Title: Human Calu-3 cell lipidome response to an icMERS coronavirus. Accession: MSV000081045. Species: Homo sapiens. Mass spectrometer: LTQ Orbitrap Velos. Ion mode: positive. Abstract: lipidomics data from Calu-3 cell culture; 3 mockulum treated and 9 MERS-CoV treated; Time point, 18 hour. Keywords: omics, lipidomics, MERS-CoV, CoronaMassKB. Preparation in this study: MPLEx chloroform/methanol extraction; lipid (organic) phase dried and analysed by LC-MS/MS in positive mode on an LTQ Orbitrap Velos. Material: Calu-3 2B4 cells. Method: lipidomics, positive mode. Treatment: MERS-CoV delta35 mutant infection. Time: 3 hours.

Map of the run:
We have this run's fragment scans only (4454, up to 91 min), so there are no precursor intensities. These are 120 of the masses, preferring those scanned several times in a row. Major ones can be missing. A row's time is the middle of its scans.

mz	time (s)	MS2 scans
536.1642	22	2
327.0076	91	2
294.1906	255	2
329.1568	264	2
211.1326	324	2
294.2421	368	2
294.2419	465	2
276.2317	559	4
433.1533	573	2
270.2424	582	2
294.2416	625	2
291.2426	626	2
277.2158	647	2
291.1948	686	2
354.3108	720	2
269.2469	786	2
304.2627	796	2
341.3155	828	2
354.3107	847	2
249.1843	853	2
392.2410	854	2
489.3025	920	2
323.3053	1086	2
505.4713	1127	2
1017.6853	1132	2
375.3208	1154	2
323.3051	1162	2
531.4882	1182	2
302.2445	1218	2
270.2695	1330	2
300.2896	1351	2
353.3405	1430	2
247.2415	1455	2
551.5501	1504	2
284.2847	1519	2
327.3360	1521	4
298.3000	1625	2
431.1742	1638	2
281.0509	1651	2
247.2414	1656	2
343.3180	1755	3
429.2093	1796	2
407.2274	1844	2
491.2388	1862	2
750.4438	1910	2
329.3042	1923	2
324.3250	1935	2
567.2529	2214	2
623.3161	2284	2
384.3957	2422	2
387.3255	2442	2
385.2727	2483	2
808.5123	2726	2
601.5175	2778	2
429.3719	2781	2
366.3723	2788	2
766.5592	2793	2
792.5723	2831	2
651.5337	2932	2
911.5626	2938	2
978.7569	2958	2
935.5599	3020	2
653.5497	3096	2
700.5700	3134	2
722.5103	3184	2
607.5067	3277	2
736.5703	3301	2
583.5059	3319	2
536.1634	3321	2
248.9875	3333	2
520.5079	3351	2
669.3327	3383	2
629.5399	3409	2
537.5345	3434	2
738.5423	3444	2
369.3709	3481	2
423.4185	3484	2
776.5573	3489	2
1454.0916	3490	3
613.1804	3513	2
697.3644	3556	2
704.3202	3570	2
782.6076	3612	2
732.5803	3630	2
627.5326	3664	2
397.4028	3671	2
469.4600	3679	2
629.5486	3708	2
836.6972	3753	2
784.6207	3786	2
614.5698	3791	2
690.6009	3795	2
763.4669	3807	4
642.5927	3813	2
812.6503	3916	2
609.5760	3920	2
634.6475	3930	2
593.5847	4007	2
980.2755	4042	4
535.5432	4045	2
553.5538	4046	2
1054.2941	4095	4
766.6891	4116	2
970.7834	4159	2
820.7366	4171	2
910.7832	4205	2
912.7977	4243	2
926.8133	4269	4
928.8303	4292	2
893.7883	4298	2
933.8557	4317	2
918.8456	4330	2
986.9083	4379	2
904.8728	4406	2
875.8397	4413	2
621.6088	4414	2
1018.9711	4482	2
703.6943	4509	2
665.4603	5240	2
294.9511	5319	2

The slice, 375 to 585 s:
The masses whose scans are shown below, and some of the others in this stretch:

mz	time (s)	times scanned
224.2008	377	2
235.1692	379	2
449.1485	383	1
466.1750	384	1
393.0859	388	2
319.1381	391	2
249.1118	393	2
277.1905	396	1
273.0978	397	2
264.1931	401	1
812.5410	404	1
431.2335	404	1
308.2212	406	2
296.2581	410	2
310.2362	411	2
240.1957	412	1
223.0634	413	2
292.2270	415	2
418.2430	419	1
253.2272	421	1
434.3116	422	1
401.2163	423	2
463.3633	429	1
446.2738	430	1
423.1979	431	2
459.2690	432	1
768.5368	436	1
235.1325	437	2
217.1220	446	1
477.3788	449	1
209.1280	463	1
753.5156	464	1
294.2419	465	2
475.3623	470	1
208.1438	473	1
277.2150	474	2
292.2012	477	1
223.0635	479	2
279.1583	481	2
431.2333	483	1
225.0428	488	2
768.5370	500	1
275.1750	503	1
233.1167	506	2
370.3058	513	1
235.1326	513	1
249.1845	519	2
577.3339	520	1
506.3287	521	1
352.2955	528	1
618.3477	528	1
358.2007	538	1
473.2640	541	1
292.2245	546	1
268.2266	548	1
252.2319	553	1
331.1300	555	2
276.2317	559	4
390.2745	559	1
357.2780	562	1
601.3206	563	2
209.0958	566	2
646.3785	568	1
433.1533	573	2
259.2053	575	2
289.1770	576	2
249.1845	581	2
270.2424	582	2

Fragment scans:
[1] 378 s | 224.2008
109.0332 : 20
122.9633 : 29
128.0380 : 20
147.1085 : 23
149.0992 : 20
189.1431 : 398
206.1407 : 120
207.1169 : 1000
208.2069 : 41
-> Ion formula C14H26NO+; adduct and structure open. This scan alone may not settle the call. Much of the strong signal is not assigned to this ion.

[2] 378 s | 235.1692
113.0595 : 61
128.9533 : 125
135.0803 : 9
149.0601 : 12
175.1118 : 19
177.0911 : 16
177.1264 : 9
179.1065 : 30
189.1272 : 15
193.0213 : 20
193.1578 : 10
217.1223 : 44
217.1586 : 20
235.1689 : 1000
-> Ion formula probably C15H23O2+.

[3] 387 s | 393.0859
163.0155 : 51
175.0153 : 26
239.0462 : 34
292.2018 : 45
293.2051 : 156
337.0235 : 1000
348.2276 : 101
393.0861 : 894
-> Losses from the precursor: C4H8 to 337.0235.

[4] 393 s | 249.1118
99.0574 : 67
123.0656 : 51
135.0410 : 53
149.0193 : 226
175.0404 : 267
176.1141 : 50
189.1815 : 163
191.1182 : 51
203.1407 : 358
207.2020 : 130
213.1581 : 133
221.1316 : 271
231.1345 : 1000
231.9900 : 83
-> Ion formula C14H17O4+; adduct and structure open. This scan alone may not settle the call. Much of the strong signal is not assigned to this ion.

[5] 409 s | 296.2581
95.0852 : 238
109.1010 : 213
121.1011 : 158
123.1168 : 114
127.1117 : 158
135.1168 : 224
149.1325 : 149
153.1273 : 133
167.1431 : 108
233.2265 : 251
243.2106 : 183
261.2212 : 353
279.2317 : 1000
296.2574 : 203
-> Ion formula C18H34NO2+; adduct and structure open.
Peak assignments: 95.0852 C7H11+; 109.1010 C8H13+; 121.1011 C9H13+; 123.1168 C9H15+; 127.1117 C8H15O+; 135.1168 C10H15+; 149.1325 C11H17+; 153.1273 C10H17O+; 167.1431 C11H19O+; 233.2265 C17H29+ (CH5NO2 lost); 243.2106 C18H27+ (2 H2O + NH3 lost); 261.2212 C18H29O+ (H2O + NH3 lost); 279.2317 C18H31O2+ (NH3 lost); 296.2574 C18H34NO2+ precursor

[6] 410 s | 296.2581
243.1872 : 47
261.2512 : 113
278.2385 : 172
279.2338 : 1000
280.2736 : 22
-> Ion formula C18H34NO2+; adduct and structure open. This scan alone may not settle the call.

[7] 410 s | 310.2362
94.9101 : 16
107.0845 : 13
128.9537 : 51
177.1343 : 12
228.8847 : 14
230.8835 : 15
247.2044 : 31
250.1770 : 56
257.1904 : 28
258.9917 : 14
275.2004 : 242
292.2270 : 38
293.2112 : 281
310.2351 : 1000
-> Losses from the precursor: NH3 to 293.2112, H2O to 292.2270, H2O + NH3 to 275.2004. Formula candidates: C18H32NO3+ 0.95. Under C18H32NO3+: assigned ions: 293.2112 C18H29O3+, 292.2270 C18H30NO2+, 275.2004 C18H27O2+, 257.1904 C18H25O+, 247.2044 C17H27O+, 107.0845 C8H11+.

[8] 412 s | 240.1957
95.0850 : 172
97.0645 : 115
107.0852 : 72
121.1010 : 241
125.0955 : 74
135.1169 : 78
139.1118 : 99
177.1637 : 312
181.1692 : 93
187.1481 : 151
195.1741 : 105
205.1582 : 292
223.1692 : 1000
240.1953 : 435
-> Ion formula C14H26NO2+; adduct and structure open.
Peak assignments: 95.0850 C7H11+; 97.0645 C6H9O+; 107.0852 C8H11+; 121.1010 C9H13+; 125.0955 C8H13O+; 135.1169 C10H15+; 139.1118 C9H15O+; 177.1637 C13H21+ (CH5NO2 lost); 187.1481 C14H19+ (2 H2O + NH3 lost); 195.1741 C13H23O+ (CH3NO lost); 205.1582 C14H21O+ (H2O + NH3 lost); 223.1692 C14H23O2+ (NH3 lost); 240.1953 C14H26NO2+ precursor

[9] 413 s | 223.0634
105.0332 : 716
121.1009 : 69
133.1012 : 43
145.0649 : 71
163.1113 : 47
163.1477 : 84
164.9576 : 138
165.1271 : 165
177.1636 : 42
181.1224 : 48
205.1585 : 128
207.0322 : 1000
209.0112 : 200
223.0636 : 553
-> No annotation.

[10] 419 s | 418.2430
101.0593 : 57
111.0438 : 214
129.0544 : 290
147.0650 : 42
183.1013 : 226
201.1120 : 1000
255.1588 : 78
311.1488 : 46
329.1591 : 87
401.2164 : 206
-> C20H32O8, [M+NH4]+: (AA-BD)2 cylic or an isomer (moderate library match). O=C1CCCCC(=O)OCCCCOC(=O)CCCCC(=O)OCCCCO1.
Peak assignments: 101.0593 C5H9O2+; 111.0438 C6H7O2+; 129.0544 C6H9O3+; 147.0650 C6H11O4+; 183.1013 C10H15O3+; 201.1120 C10H17O4+; 255.1588 C14H23O4+; 401.2164 C20H33O8+ (NH3 lost)

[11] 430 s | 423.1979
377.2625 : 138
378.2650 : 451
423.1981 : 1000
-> Ion formula probably C20H32NaO8+. This ion alone may not settle the call.

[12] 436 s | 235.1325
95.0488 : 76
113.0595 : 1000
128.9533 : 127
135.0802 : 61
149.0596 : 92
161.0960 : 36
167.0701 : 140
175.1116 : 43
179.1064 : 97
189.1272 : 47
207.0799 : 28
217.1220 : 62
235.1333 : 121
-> Ion formula C14H19O3+; adduct and structure open.
Peak assignments: 95.0488 C6H7O+; 113.0595 C6H9O2+; 135.0802 C9H11O+; 149.0596 C9H9O2+ (C5H10O lost); 167.0701 C9H11O3+ (C5H8 lost); 175.1116 C12H15O+ (C2H4O2 lost); 179.1064 C11H15O2+ (C3H4O lost); 189.1272 C13H17O+ (CH2O2 lost); 217.1220 C14H17O2+ (H2O lost); 235.1333 C14H19O3+ precursor

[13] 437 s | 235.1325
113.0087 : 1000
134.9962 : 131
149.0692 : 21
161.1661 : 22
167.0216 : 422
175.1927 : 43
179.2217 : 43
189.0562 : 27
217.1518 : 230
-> Ion formula probably C14H19O3+. This scan alone may not settle the call. Much of the strong signal is not assigned to this ion.

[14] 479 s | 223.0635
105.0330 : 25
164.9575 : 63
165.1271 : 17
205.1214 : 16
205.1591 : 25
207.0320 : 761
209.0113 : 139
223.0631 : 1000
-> Likely siloxane background ion.

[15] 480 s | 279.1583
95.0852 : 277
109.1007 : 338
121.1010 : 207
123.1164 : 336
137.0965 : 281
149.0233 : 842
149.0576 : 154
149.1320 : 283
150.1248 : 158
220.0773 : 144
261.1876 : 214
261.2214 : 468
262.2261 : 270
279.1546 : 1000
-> Ion C16H23O4+, likely [M+H]+ of C16H22O4; structure open. Likely class: Benzene and substituted derivatives.
Peak assignments: 95.0852 C7H11+; 109.1007 C8H13+; 121.1010 C9H13+; 123.1164 C9H15+; 137.0965 C9H13O+; 149.0233 C8H5O3+; 149.1320 C11H17+

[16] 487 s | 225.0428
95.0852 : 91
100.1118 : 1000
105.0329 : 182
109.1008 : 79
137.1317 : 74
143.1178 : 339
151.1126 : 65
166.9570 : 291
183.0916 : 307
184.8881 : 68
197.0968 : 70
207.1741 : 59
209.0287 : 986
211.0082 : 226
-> No confident match or formula.

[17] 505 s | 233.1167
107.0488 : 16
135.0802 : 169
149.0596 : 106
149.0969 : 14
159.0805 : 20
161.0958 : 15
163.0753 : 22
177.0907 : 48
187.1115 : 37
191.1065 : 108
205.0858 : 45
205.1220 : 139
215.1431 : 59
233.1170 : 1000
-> Ion formula C14H17O3+; adduct and structure open.
Peak assignments: 107.0488 C7H7O+; 135.0802 C9H11O+ (C5H6O2 lost); 149.0596 C9H9O2+ (C5H8O lost); 159.0805 C11H11O+ (C3H6O2 lost); 161.0958 C11H13O+ (C3H4O2 lost); 163.0753 C10H11O2+ (C4H6O lost); 177.0907 C11H13O2+ (C3H4O lost); 187.1115 C13H15O+ (CH2O2 lost); 191.1065 C12H15O2+ (C2H2O lost); 205.0858 C12H13O3+ (C2H4 lost); 205.1220 C13H17O2+ (CO lost); 233.1170 C14H17O3+ precursor

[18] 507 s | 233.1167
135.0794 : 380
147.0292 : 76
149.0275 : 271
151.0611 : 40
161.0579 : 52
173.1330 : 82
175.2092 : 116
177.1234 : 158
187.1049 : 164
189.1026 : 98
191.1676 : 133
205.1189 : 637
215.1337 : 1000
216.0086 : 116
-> Ion formula probably C14H17O3+. Much of the strong signal is not assigned to this ion.

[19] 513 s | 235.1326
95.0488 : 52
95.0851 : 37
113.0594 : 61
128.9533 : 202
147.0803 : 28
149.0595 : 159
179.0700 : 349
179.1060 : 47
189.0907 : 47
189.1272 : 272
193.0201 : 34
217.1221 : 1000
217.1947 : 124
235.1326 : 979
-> Ion C14H19O3+, likely [M+H]+ of C14H18O3; structure open.
Peak assignments: 95.0488 C6H7O+; 113.0594 C6H9O2+; 149.0595 C9H9O2+ (C5H10O lost); 179.0700 C10H11O3+ (C4H8 lost); 179.1060 C11H15O2+ (C3H4O lost); 189.0907 C12H13O2+ (C2H6O lost); 189.1272 C13H17O+ (CH2O2 lost); 217.1221 C14H17O2+ (H2O lost); 235.1326 C14H19O3+ precursor

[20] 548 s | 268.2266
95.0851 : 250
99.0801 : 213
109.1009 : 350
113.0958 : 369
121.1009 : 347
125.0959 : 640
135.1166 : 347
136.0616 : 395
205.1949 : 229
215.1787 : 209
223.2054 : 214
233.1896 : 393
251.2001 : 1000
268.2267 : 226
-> Ion formula C16H30NO2+; adduct and structure open.
Peak assignments: 95.0851 C7H11+; 99.0801 C6H11O+; 109.1009 C8H13+; 113.0958 C7H13O+; 121.1009 C9H13+; 125.0959 C8H13O+; 135.1166 C10H15+; 205.1949 C15H25+ (CH5NO2 lost); 215.1787 C16H23+ (2 H2O + NH3 lost); 223.2054 C15H27O+ (CH3NO lost); 233.1896 C16H25O+ (H2O + NH3 lost); 251.2001 C16H27O2+ (NH3 lost); 268.2267 C16H30NO2+ precursor

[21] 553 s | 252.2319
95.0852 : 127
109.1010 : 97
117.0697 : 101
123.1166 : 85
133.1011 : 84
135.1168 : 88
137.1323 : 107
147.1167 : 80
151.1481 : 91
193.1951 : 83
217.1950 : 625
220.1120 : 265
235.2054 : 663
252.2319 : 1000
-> Ion formula C16H30NO+; adduct and structure open. Likely class: Fatty Acyls.
Peak assignments: 95.0852 C7H11+; 109.1010 C8H13+; 117.0697 C9H9+; 123.1166 C9H15+; 133.1011 C10H13+; 135.1168 C10H15+; 137.1323 C10H17+; 151.1481 C11H19+; 193.1951 C14H25+ (C2H5NO lost); 217.1950 C16H25+ (H2O + NH3 lost); 235.2054 C16H27O+ (NH3 lost); 252.2319 C16H30NO+ precursor

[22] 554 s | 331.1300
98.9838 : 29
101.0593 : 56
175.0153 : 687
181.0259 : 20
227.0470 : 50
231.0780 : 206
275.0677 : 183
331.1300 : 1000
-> Ion formula probably C15H24O6P+.
Possible structures for C15H23O6P [M+H]+ (probability): CCCCOP(=O)(OCC1(CO)COC1)Oc1ccccc1 (in silico) (0.15); something else (0.85)
Peak assignments: 98.9838 H4O4P+; 101.0593 C5H9O2+; 175.0153 C6H8O4P+; 227.0470 C10H12O4P+; 231.0780 C10H16O4P+; 275.0677 C11H16O6P+ (C4H8 lost); 331.1300 C15H24O6P+ precursor

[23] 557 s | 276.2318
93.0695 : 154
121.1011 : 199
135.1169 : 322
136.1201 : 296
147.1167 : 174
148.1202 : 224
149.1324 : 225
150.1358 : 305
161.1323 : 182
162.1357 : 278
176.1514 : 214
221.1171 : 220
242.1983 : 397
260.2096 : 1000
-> Ion formula C18H30NO+; adduct and structure open. This scan alone may not settle the call. Much of the strong signal is not assigned to this ion.

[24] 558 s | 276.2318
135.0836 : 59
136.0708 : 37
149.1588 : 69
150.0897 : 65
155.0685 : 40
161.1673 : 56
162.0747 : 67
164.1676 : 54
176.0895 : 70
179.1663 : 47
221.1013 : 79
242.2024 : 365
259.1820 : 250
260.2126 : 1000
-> Ion formula probably C18H30NO+.
Peak assignments: 242.2024 C18H26+•; 260.2126 C18H28O+•

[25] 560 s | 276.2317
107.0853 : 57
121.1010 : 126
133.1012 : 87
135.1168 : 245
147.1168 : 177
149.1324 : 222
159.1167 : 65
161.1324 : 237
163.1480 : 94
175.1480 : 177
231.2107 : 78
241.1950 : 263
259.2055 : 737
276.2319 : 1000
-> Ion formula C18H30NO+; adduct and structure open.
Peak assignments: 107.0853 C8H11+; 121.1010 C9H13+; 133.1012 C10H13+; 135.1168 C10H15+; 147.1168 C11H15+; 149.1324 C11H17+; 159.1167 C12H15+; 161.1324 C12H17+; 163.1480 C12H19+; 175.1480 C13H19+; 231.2107 C17H27+ (CH3NO lost); 241.1950 C18H25+ (H2O + NH3 lost); 259.2055 C18H27O+ (NH3 lost); 276.2319 C18H30NO+ precursor

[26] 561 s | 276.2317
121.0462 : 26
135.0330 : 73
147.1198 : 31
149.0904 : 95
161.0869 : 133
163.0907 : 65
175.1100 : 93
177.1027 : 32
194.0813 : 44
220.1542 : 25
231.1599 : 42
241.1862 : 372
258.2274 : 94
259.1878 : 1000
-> Ion formula C18H30NO+; adduct and structure open. This scan alone may not settle the call. Much of the strong signal is not assigned to this ion.

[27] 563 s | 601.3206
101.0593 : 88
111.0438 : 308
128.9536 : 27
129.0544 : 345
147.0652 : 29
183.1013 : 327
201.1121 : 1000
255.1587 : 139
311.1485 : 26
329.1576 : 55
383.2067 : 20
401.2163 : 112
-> Likely (AA-BD)3 cyclic, O=C1CCCCC(=O)OCCCCOC(=O)CCCCC(=O)OCCCCOC(=O)CCCCC(=O)OCCCCO1 (C30H48O12, [M+H]+). Likely class: Carboxylic acids and derivatives.
Possible structures for C30H48O12 [M+H]+ (probability): (AA-BD)3 cyclic, O=C1CCCCC(=O)OCCCCOC(=O)CCCCC(=O)OCCCCOC(=O)CCCCC(=O)OCCCCO1 (0.81); something else (0.19)
Peak assignments: 101.0593 C5H9O2+; 111.0438 C6H7O2+; 129.0544 C6H9O3+; 183.1013 C10H15O3+; 201.1121 C10H17O4+; 255.1587 C14H23O4+; 401.2163 C20H33O8+

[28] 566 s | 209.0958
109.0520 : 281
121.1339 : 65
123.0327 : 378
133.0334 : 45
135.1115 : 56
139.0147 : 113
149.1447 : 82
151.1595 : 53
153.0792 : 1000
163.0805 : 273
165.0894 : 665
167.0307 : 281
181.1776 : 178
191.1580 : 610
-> Ion formula probably C15H13O+. This scan alone may not settle the call. Much of the strong signal is not assigned to this ion.

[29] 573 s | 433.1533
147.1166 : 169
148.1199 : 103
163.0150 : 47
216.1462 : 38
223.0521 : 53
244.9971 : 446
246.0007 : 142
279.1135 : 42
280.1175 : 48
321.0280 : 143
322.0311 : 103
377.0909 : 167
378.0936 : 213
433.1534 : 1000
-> Losses from the precursor: C4H8 to 377.0909. By mass alone: 147.1166 C11H15+.

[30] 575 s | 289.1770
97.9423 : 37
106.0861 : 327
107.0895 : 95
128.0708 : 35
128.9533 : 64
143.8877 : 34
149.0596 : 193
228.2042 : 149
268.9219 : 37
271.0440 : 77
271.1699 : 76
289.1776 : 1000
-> By mass alone: 128.0708 C6H10NO2+, 106.0861 C4H12NO2+.

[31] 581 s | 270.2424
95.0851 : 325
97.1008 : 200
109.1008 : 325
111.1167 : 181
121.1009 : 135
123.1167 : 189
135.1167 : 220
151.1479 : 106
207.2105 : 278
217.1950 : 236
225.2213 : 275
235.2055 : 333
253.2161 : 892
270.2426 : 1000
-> Ion formula C16H32NO2+; adduct and structure open.
Peak assignments: 95.0851 C7H11+; 97.1008 C7H13+; 109.1008 C8H13+; 111.1167 C8H15+; 121.1009 C9H13+; 123.1167 C9H15+; 135.1167 C10H15+; 151.1479 C11H19+; 207.2105 C15H27+ (CH5NO2 lost); 217.1950 C16H25+ (2 H2O + NH3 lost); 225.2213 C15H29O+ (CH3NO lost); 235.2055 C16H27O+ (H2O + NH3 lost); 253.2161 C16H29O2+ (NH3 lost); 270.2426 C16H32NO2+ precursor

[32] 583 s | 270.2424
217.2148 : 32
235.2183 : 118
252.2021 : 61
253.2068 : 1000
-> Ion formula C16H32NO2+; adduct and structure open. Much of the strong signal is not assigned to this ion.

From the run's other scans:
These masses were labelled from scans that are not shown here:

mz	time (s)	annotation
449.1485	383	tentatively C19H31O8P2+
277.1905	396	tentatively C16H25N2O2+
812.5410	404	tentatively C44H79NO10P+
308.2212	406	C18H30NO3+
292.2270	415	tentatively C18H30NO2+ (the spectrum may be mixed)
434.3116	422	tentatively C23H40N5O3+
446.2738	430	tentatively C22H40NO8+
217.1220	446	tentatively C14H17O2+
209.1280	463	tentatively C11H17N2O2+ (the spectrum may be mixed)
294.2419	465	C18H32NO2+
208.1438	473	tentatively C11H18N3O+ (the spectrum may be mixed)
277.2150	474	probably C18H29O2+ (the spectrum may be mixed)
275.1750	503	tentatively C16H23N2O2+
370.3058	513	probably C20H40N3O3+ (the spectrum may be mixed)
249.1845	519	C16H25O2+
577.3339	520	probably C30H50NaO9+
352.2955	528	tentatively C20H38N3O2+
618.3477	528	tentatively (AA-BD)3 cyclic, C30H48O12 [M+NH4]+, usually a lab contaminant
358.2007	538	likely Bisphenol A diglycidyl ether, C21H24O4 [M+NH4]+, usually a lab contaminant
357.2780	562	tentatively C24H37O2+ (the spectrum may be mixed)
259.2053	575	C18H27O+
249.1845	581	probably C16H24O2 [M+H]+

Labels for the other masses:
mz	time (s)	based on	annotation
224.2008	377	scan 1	probably C14H26NO+ (the spectrum may be mixed)
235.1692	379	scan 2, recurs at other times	tentatively C15H23O2+ (perhaps background, or a peak's tail)
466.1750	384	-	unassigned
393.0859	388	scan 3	unassigned
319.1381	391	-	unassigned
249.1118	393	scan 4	probably C14H17O4+ (the spectrum may be mixed)
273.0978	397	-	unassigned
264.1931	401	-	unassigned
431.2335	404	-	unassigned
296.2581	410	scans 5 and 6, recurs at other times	C18H34NO2+ (perhaps background, or a peak's tail)
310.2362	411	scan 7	unassigned
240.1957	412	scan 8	C14H26NO2+
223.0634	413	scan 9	unassigned
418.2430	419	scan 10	tentatively (AA-BD)2 cylic or an isomer, C20H32O8 [M+NH4]+, usually a lab contaminant
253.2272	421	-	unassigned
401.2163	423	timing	probably [M+H]+ of the molecule that gives 418.2430 (tentatively (AA-BD)2 cylic or an isomer), usually a lab contaminant
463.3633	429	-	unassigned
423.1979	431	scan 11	tentatively C20H32NaO8+
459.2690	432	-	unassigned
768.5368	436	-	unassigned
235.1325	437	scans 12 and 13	C14H19O3+
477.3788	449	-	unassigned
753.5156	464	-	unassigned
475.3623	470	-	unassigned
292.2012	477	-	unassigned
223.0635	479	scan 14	probably a siloxane background ion
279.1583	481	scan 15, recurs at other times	probably C16H22O4 [M+H]+ (perhaps background, or a peak's tail)
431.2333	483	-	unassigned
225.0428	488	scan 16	unassigned
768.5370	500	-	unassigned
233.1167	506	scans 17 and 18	C14H17O3+
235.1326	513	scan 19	probably C14H18O3 [M+H]+
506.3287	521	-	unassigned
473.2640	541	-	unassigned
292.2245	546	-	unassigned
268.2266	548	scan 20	C16H30NO2+
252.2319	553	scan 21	C16H30NO+
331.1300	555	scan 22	tentatively C15H24O6P+
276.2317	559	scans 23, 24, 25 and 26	probably C18H30NO+ (the spectrum may be mixed)
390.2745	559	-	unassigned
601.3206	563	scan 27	likely (AA-BD)3 cyclic, C30H48O12 [M+H]+, usually a lab contaminant
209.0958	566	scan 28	tentatively C15H13O+ (the spectrum may be mixed)
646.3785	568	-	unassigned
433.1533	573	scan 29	unassigned
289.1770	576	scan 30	unassigned
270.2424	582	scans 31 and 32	C16H32NO2+

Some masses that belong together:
- At 419 s, 2 masses probably come from one molecule, tentatively (AA-BD)2 cylic or an isomer (C20H32O8), usually a lab contaminant: 418.2430 [M+NH4]+ and 401.2163 [M+H]+.